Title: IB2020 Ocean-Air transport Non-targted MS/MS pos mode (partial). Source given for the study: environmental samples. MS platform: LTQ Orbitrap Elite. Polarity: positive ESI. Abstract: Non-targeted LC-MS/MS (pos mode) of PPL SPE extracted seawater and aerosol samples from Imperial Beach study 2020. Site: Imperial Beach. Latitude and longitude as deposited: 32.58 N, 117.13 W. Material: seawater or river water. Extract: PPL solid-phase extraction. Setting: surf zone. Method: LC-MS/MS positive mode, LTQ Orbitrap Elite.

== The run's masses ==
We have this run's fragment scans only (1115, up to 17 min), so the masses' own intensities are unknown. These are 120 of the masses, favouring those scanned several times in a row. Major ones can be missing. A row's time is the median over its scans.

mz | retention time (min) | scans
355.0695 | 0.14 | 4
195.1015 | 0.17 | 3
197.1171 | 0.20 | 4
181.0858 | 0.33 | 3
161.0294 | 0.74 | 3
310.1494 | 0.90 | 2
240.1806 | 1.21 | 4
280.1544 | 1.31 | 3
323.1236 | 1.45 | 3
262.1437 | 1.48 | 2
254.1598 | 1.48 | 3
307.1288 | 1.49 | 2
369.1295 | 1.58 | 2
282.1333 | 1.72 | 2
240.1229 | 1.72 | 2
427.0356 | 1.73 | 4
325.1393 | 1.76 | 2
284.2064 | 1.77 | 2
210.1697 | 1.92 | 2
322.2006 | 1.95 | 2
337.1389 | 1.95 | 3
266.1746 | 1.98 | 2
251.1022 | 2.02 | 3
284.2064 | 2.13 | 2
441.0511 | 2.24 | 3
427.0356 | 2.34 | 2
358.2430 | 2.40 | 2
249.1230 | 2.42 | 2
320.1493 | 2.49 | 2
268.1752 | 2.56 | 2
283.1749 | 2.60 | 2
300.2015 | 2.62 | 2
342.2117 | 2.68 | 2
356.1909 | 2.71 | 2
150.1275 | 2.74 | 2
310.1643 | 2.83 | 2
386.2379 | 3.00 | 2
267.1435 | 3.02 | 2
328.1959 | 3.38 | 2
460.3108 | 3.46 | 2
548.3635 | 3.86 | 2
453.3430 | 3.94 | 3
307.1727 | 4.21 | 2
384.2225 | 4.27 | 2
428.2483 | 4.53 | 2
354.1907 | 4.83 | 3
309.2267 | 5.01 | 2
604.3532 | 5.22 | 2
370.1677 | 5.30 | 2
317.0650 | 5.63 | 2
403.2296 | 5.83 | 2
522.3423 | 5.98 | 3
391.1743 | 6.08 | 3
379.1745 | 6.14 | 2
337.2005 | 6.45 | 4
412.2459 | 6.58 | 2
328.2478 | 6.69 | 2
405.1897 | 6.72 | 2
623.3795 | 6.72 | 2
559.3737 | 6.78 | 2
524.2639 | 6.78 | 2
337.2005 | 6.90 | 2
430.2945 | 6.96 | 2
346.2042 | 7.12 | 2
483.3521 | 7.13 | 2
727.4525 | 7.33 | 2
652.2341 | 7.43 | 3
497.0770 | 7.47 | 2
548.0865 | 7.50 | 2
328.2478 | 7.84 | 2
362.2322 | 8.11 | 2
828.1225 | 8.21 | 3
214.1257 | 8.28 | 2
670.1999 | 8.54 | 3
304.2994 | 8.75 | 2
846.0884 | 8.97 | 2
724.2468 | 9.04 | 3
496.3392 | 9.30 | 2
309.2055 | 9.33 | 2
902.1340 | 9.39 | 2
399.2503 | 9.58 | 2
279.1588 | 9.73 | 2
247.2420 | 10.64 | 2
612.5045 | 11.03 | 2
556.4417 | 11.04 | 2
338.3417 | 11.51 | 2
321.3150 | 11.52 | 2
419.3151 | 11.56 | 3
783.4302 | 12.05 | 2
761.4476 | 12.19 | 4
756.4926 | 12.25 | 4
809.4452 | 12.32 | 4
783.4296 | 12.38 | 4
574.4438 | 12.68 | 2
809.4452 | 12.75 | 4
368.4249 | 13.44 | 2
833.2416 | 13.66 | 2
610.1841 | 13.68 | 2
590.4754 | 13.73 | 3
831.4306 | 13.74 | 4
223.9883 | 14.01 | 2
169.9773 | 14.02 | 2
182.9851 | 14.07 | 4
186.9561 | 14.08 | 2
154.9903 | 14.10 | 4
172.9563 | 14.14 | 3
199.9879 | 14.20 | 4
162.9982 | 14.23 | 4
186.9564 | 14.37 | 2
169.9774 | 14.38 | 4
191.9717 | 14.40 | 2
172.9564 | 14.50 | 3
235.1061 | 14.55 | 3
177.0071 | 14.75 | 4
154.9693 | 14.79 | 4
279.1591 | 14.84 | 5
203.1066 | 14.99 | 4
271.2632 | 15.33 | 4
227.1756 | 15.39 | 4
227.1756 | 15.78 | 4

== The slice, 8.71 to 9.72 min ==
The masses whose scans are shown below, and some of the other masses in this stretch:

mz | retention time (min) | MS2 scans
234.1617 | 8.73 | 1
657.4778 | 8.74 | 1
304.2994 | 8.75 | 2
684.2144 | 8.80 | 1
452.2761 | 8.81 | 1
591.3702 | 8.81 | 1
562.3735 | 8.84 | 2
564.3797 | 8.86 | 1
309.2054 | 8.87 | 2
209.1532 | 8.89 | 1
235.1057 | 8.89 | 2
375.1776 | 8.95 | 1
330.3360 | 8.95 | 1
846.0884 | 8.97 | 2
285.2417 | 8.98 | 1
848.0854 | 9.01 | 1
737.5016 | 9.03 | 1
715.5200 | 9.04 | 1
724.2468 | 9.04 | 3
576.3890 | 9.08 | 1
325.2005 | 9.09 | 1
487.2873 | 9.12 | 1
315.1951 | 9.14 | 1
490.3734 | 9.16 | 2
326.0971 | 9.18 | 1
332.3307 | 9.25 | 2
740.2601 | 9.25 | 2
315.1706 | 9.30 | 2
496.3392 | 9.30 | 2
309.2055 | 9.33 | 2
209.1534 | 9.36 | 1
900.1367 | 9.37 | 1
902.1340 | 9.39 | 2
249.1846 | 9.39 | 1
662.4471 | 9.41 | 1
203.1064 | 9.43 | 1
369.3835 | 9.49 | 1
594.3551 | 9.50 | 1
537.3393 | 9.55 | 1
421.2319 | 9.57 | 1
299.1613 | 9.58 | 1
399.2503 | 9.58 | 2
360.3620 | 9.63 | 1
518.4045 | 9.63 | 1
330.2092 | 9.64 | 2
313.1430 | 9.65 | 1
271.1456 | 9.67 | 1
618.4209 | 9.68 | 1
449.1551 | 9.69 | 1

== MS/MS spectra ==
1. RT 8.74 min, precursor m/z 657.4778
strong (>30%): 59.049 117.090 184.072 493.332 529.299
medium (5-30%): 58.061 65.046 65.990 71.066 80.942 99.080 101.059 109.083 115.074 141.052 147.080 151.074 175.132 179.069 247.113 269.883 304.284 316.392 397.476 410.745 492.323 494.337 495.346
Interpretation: Low-mass fragments fit 117.090 C6H13O2+, 115.074 C6H11O2+, 101.059 C5H9O2+, 99.080 C6H11O+, 59.049 C3H7O+.

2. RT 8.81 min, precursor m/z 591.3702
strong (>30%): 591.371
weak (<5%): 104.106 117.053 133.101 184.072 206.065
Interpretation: Composition C28H56NaO11+; not identified further. Another ion of the same compound would help confirm this.

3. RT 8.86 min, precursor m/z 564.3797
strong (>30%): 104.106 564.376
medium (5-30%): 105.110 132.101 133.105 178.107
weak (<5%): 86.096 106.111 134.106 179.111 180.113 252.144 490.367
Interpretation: [M+H]+ of C32H51NO7; a weak lead is LDGCC 22:6, CCC=CCC=CCC=CCC=CCC=CCC=CCCC(=O)OCC(O)COC(OCC[N+](C)(C)C)C(=O)[O-] or something close to it. The selected precursor is its M+2 isotope peak. (p = 0.52)

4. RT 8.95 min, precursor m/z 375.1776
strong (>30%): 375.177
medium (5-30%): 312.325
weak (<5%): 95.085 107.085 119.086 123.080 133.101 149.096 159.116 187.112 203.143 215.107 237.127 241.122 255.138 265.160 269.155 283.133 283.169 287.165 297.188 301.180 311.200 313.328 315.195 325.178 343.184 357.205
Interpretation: Tentative composition C19H28NaO6+.

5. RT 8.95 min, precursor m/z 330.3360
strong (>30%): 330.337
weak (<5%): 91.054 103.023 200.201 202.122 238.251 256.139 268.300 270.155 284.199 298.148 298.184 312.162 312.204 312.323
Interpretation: Tentative composition C20H44NO2+.

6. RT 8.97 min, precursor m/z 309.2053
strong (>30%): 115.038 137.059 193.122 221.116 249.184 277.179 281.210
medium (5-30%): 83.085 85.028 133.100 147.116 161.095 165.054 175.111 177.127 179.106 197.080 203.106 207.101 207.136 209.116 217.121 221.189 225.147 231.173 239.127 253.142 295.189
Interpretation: Ion C18H29O4+, likely [M+H]+ of C18H28O4; structure open. (p = 0.75).
Annotated peaks: 295.189 C17H27O4+; 281.210 C17H29O3+; 277.179 C17H25O3+; 253.142 C14H21O4+; 249.184 C16H25O2+; 239.127 C13H19O4+; 231.173 C16H23O+; 225.147 C13H21O3+; 221.189 C15H25O+; 221.116 C13H17O3+; 209.116 C12H17O3+; 207.136 C13H19O2+; 207.101 C12H15O3+; 197.080 C10H13O4+; 193.122 C12H17O2+; 179.106 C11H15O2+; 177.127 C12H17O+; 175.111 C12H15O+; 165.054 C9H9O3+; 161.095 C11H13O+; 147.116 C11H15+; 137.059 C8H9O2+; 133.100 C10H13+; 115.038 C5H7O3+; 85.028 C4H5O2+; 83.085 C6H11+

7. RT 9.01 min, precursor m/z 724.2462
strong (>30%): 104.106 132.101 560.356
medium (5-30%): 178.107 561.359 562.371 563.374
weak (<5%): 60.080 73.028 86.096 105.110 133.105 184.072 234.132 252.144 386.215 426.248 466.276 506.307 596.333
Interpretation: Low-mass fragments fit 132.101 C6H14NO2+, 104.106 C5H14NO+. Often a marker: 104.106 (choline); isomers are possible.

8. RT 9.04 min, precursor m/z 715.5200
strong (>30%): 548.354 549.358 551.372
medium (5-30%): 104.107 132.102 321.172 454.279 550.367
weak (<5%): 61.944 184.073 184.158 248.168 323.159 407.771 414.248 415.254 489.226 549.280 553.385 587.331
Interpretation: Composition C36H75O13+; not identified further. A better scan would help confirm this. Much of the strong signal is not assigned to this ion.

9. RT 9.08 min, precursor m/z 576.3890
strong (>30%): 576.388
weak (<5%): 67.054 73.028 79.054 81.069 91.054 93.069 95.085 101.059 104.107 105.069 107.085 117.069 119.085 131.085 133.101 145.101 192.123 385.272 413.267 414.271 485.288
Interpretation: Tentative composition C33H54NO7+. (p = 0.70).
Annotated peaks: 576.388 precursor; 413.267 C26H37O4+; 385.272 C25H37O3+; 192.123 C8H18NO4+; 145.101 C11H13+; 133.101 C10H13+; 131.085 C10H11+; 119.085 C9H11+; 117.069 C9H9+; 107.085 C8H11+; 105.069 C8H9+; 104.107 C5H14NO+; 101.059 C5H9O2+; 95.085 C7H11+; 93.069 C7H9+; 91.054 C7H7+; 81.069 C6H9+; 79.054 C6H7+; 73.028 C3H5O2+; 67.054 C5H7+

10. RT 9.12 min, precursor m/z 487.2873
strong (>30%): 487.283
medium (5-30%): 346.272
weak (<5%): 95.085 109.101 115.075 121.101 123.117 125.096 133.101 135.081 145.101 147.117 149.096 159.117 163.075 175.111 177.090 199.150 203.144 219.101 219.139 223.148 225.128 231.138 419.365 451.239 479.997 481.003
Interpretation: Low-mass fragments fit 133.101 C10H13+, 109.101 C8H13+, 95.085 C7H11+.

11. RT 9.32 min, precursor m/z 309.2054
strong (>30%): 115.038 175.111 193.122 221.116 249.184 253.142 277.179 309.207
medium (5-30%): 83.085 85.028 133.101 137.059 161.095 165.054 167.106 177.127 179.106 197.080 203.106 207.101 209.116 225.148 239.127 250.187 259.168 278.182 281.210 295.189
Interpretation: Ion C18H29O4+, likely [M+H]+ of C18H28O4; structure open. (p = 0.75).
Annotated peaks: 309.207 precursor; 295.189 C17H27O4+; 281.210 C17H29O3+; 277.179 C17H25O3+; 259.168 C17H23O2+; 253.142 C14H21O4+; 249.184 C16H25O2+; 239.127 C13H19O4+; 225.148 C13H21O3+; 221.116 C13H17O3+; 209.116 C12H17O3+; 207.101 C12H15O3+; 197.080 C10H13O4+; 193.122 C12H17O2+; 179.106 C11H15O2+; 177.127 C12H17O+; 175.111 C12H15O+; 167.106 C10H15O2+; 165.054 C9H9O3+; 161.095 C11H13O+; 137.059 C8H9O2+; 133.101 C10H13+; 115.038 C5H7O3+; 85.028 C4H5O2+; 83.085 C6H11+

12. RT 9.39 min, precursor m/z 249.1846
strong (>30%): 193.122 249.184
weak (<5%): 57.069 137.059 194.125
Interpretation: Likely 3',5'-Bis(tert-butyl)-4'-hydroxyacetophenone, CC(=O)c1cc(C(C)(C)C)c(O)c(C(C)(C)C)c1 (C16H24O2, [M+H]+). (p = 0.75).
Annotated peaks: 249.184 precursor; 193.122 C12H17O2+ (piece *c1cc(C(C)=O)cc(C(C)(C)C)c1O)
Candidates for C16H24O2 [M+H]+, with the chance of each: 0.75 3',5'-Bis(tert-butyl)-4'-hydroxyacetophenone, CC(=O)c1cc(C(C)(C)C)c(O)c(C(C)(C)C)c1; 0.03 1-(3,5-ditert-butyl-2-hydroxyphenyl)ethanone, CC(=O)c1cc(C(C)(C)C)cc(C(C)(C)C)c1O; 0.03 7-tert-butyl-2,2,8-trimethyl-3,4-dihydrochromen-6-ol, Cc1c2c(cc(O)c1C(C)(C)C)CCC(C)(C)O2; 0.19 none of these

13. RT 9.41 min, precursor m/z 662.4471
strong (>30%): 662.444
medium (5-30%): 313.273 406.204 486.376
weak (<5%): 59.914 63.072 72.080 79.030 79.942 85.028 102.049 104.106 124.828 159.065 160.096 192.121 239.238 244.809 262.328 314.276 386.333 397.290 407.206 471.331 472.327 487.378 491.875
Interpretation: Low-mass fragments fit 160.096 C7H14NO3+, 159.065 C7H11O4+, 104.106 C5H14NO+, 85.028 C4H5O2+, 72.080 C4H10N+. Often a marker: 104.106 (choline); isomers are possible.

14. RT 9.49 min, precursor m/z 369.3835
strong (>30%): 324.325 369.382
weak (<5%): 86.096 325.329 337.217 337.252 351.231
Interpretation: [M+H]+ of C23H48N2O; probably Stearamidopropyl dimethylamine, CCCCCCCCCCCCCCCCCC(=O)NCCCN(C)C or a near isomer. (p = 0.81).
Annotated peaks: 369.382 precursor; 324.325 C21H42NO+

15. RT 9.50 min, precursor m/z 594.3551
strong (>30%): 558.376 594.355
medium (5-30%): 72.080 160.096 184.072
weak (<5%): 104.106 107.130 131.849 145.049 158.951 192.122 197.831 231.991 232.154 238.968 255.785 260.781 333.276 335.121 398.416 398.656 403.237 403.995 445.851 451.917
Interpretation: Precursor loses HCl to 558.376. Low-mass fragments fit 160.096 C7H14NO3+, 72.080 C4H10N+.

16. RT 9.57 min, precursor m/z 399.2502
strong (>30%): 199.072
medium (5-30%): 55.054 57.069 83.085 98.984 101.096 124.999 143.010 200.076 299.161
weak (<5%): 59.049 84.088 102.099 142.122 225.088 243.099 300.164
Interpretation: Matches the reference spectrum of Tri(butoxyethyl)phosphate. Formula C18H39O7P, ion [M+H]+, structure CCCCOCCOP(=O)(OCCOCCCC)OCCOCCCC.
Annotated peaks: 299.161 C12H28O6P+; 243.099 C8H20O6P+; 225.088 C8H18O5P+; 199.072 C6H16O5P+; 143.010 C2H8O5P+; 124.999 C2H6O4P+; 101.096 C6H13O+; 98.984 H4O4P+; 83.085 C6H11+; 59.049 C3H7O+; 57.069 C4H9+

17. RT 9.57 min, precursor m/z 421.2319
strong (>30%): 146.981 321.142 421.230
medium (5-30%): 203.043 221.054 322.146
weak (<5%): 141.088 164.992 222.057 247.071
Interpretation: Appears at about the same time as scan 16, and together they fit one molecule, C18H39O7P, as [M+H]+ there and [M+Na]+ here. The ion is then C18H39NaO7P+.
Annotated peaks: 421.230 precursor; 321.142 C12H27NaO6P+; 221.054 C6H15NaO5P+; 203.043 C6H13NaO4P+; 146.981 C2H5NaO4P+
Candidates for C18H39O7P [M+Na]+, with the chance of each: 0.17 Tri(butoxyethyl)phosphate, CCCCOCCOP(=O)(OCCOCCCC)OCCOCCCC; 0.83 none of these

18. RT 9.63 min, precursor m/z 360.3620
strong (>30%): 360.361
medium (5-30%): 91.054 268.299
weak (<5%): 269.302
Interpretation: Cetalkonium, CCCCCCCCCCCCCCCC[N+](C)(C)Cc1ccccc1 or a close isomer (C25H46N, [M]+). (p = 0.97).
Annotated peaks: 360.361 precursor; 268.299 C18H38N+; 91.054 C7H7+

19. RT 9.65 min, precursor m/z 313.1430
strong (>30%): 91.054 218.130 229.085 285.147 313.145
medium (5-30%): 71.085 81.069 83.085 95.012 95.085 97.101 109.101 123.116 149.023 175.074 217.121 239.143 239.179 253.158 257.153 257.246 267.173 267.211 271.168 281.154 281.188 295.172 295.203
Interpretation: Composition C19H21O4+; not identified further. (p = 0.99).
Annotated peaks: 313.145 precursor; 285.147 C18H21O3+; 257.153 C17H21O2+; 229.085 C14H13O3+; 218.130 C14H18O2+•; 217.121 C14H17O2+; 175.074 C11H11O2+; 149.023 C8H5O3+; 123.116 C9H15+; 109.101 C8H13+; 97.101 C7H13+; 95.085 C7H11+; 95.012 C5H3O2+; 91.054 C7H7+; 83.085 C6H11+; 81.069 C6H9+; 71.085 C5H11+

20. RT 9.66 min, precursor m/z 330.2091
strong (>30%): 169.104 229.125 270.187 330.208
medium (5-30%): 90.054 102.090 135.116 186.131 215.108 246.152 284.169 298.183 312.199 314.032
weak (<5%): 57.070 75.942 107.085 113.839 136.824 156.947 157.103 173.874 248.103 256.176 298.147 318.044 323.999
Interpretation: Ion C17H32NO3S+, likely [M+H]+ of C17H31NO3S; structure open. (p = 0.90).
Annotated peaks: 330.208 precursor; 270.187 C15H28NOS+; 246.152 C12H24NO2S+; 229.125 C12H21O2S+; 186.131 C10H20NS+; 169.104 C10H17S+; 135.116 C10H15+; 107.085 C8H11+; 102.090 C5H12NO+; 90.054 C3H8NO2+

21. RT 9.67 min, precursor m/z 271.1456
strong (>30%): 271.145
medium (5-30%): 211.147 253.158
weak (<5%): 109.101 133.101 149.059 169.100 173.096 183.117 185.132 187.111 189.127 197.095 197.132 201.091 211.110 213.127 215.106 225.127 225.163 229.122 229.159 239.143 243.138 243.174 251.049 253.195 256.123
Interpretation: Likely calcium adduct ion: CaC12H25NO3+. (p = 0.55)

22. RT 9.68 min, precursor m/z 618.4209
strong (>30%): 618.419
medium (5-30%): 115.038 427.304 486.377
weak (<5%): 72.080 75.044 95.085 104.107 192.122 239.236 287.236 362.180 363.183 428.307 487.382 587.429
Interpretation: Precursor loses C5H8O4 to 486.377. Low-mass fragments fit 115.038 C5H7O3+, 104.107 C5H14NO+, 95.085 C7H11+, 75.044 C3H7O2+, 72.080 C4H10N+. Often a marker: 104.107 (choline); isomers are possible.

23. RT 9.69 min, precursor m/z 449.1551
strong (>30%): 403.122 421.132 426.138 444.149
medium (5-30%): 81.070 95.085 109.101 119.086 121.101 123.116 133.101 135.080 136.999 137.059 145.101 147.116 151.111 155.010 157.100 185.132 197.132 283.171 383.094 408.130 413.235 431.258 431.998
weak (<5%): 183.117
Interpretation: Low-mass fragments fit 157.100 C12H13+, 151.111 C10H15O+, 147.116 C11H15+, 145.101 C11H13+, 137.059 C8H9O2+, 135.080 C9H11O+, 133.101 C10H13+, 123.116 C9H15+, 121.101 C9H13+, 109.101 C8H13+, 95.085 C7H11+, 81.070 C6H9+.

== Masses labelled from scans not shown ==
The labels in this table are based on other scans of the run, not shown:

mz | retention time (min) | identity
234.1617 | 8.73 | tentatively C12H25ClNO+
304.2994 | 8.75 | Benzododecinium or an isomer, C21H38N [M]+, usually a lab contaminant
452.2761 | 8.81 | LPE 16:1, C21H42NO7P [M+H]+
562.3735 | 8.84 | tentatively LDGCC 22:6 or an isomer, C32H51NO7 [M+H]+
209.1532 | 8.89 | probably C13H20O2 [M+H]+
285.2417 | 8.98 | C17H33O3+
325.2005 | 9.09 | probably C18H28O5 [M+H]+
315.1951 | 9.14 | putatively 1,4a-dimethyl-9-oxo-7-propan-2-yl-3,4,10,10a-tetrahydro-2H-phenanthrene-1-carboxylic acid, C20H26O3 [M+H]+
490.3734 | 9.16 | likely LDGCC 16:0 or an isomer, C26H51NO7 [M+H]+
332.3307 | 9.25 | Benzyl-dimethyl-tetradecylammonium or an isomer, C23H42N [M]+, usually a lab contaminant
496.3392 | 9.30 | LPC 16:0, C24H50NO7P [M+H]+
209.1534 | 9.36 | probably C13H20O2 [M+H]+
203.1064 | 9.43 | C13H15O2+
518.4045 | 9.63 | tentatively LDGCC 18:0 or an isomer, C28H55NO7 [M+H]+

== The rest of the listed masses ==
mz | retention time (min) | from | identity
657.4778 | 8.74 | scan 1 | unknown
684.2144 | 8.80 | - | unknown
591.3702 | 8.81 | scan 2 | probably C28H56NaO11+
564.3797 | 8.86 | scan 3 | perhaps an isotope peak of C32H52NO7+
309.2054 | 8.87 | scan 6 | probably C18H28O4 [M+H]+
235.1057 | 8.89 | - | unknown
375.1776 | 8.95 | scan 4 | tentatively C19H28NaO6+
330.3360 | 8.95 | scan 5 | tentatively C20H44NO2+
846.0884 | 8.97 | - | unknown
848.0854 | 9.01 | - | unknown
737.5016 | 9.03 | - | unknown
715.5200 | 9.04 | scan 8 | probably C36H75O13+ (the spectrum may be mixed)
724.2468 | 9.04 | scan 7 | unknown
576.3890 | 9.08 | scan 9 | tentatively C33H54NO7+
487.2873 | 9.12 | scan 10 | unknown
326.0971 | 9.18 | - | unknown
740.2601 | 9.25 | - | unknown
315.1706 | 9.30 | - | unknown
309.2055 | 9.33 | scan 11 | probably C18H28O4 [M+H]+
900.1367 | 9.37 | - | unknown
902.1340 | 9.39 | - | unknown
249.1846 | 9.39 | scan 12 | likely 3',5'-Bis(tert-butyl)-4'-hydroxyacetophenone, C16H24O2 [M+H]+, usually a lab contaminant
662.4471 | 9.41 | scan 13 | unknown
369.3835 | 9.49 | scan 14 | likely Stearamidopropyl dimethylamine or an isomer, C23H48N2O [M+H]+, usually a lab contaminant
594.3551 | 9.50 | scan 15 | unknown
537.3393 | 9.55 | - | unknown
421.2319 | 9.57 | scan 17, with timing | probably [M+Na]+ of the molecule that gives 399.2503 (putatively Tri(butoxyethyl)phosphate), usually a lab contaminant
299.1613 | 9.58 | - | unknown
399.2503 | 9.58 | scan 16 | putatively Tri(butoxyethyl)phosphate, C18H39O7P [M+H]+, usually a lab contaminant
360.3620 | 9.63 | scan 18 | Cetalkonium or an isomer, C25H46N [M]+, usually a lab contaminant
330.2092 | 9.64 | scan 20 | probably C17H31NO3S [M+H]+
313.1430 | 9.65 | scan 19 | C19H21O4+
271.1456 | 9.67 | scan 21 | probably a calcium adduct ion
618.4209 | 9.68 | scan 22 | unknown
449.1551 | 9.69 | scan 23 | unknown

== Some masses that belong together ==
- At 9.58 min, 2 masses probably come from one molecule, putatively Tri(butoxyethyl)phosphate (C18H39O7P), usually a lab contaminant: 399.2503 [M+H]+ and 421.2319 [M+Na]+.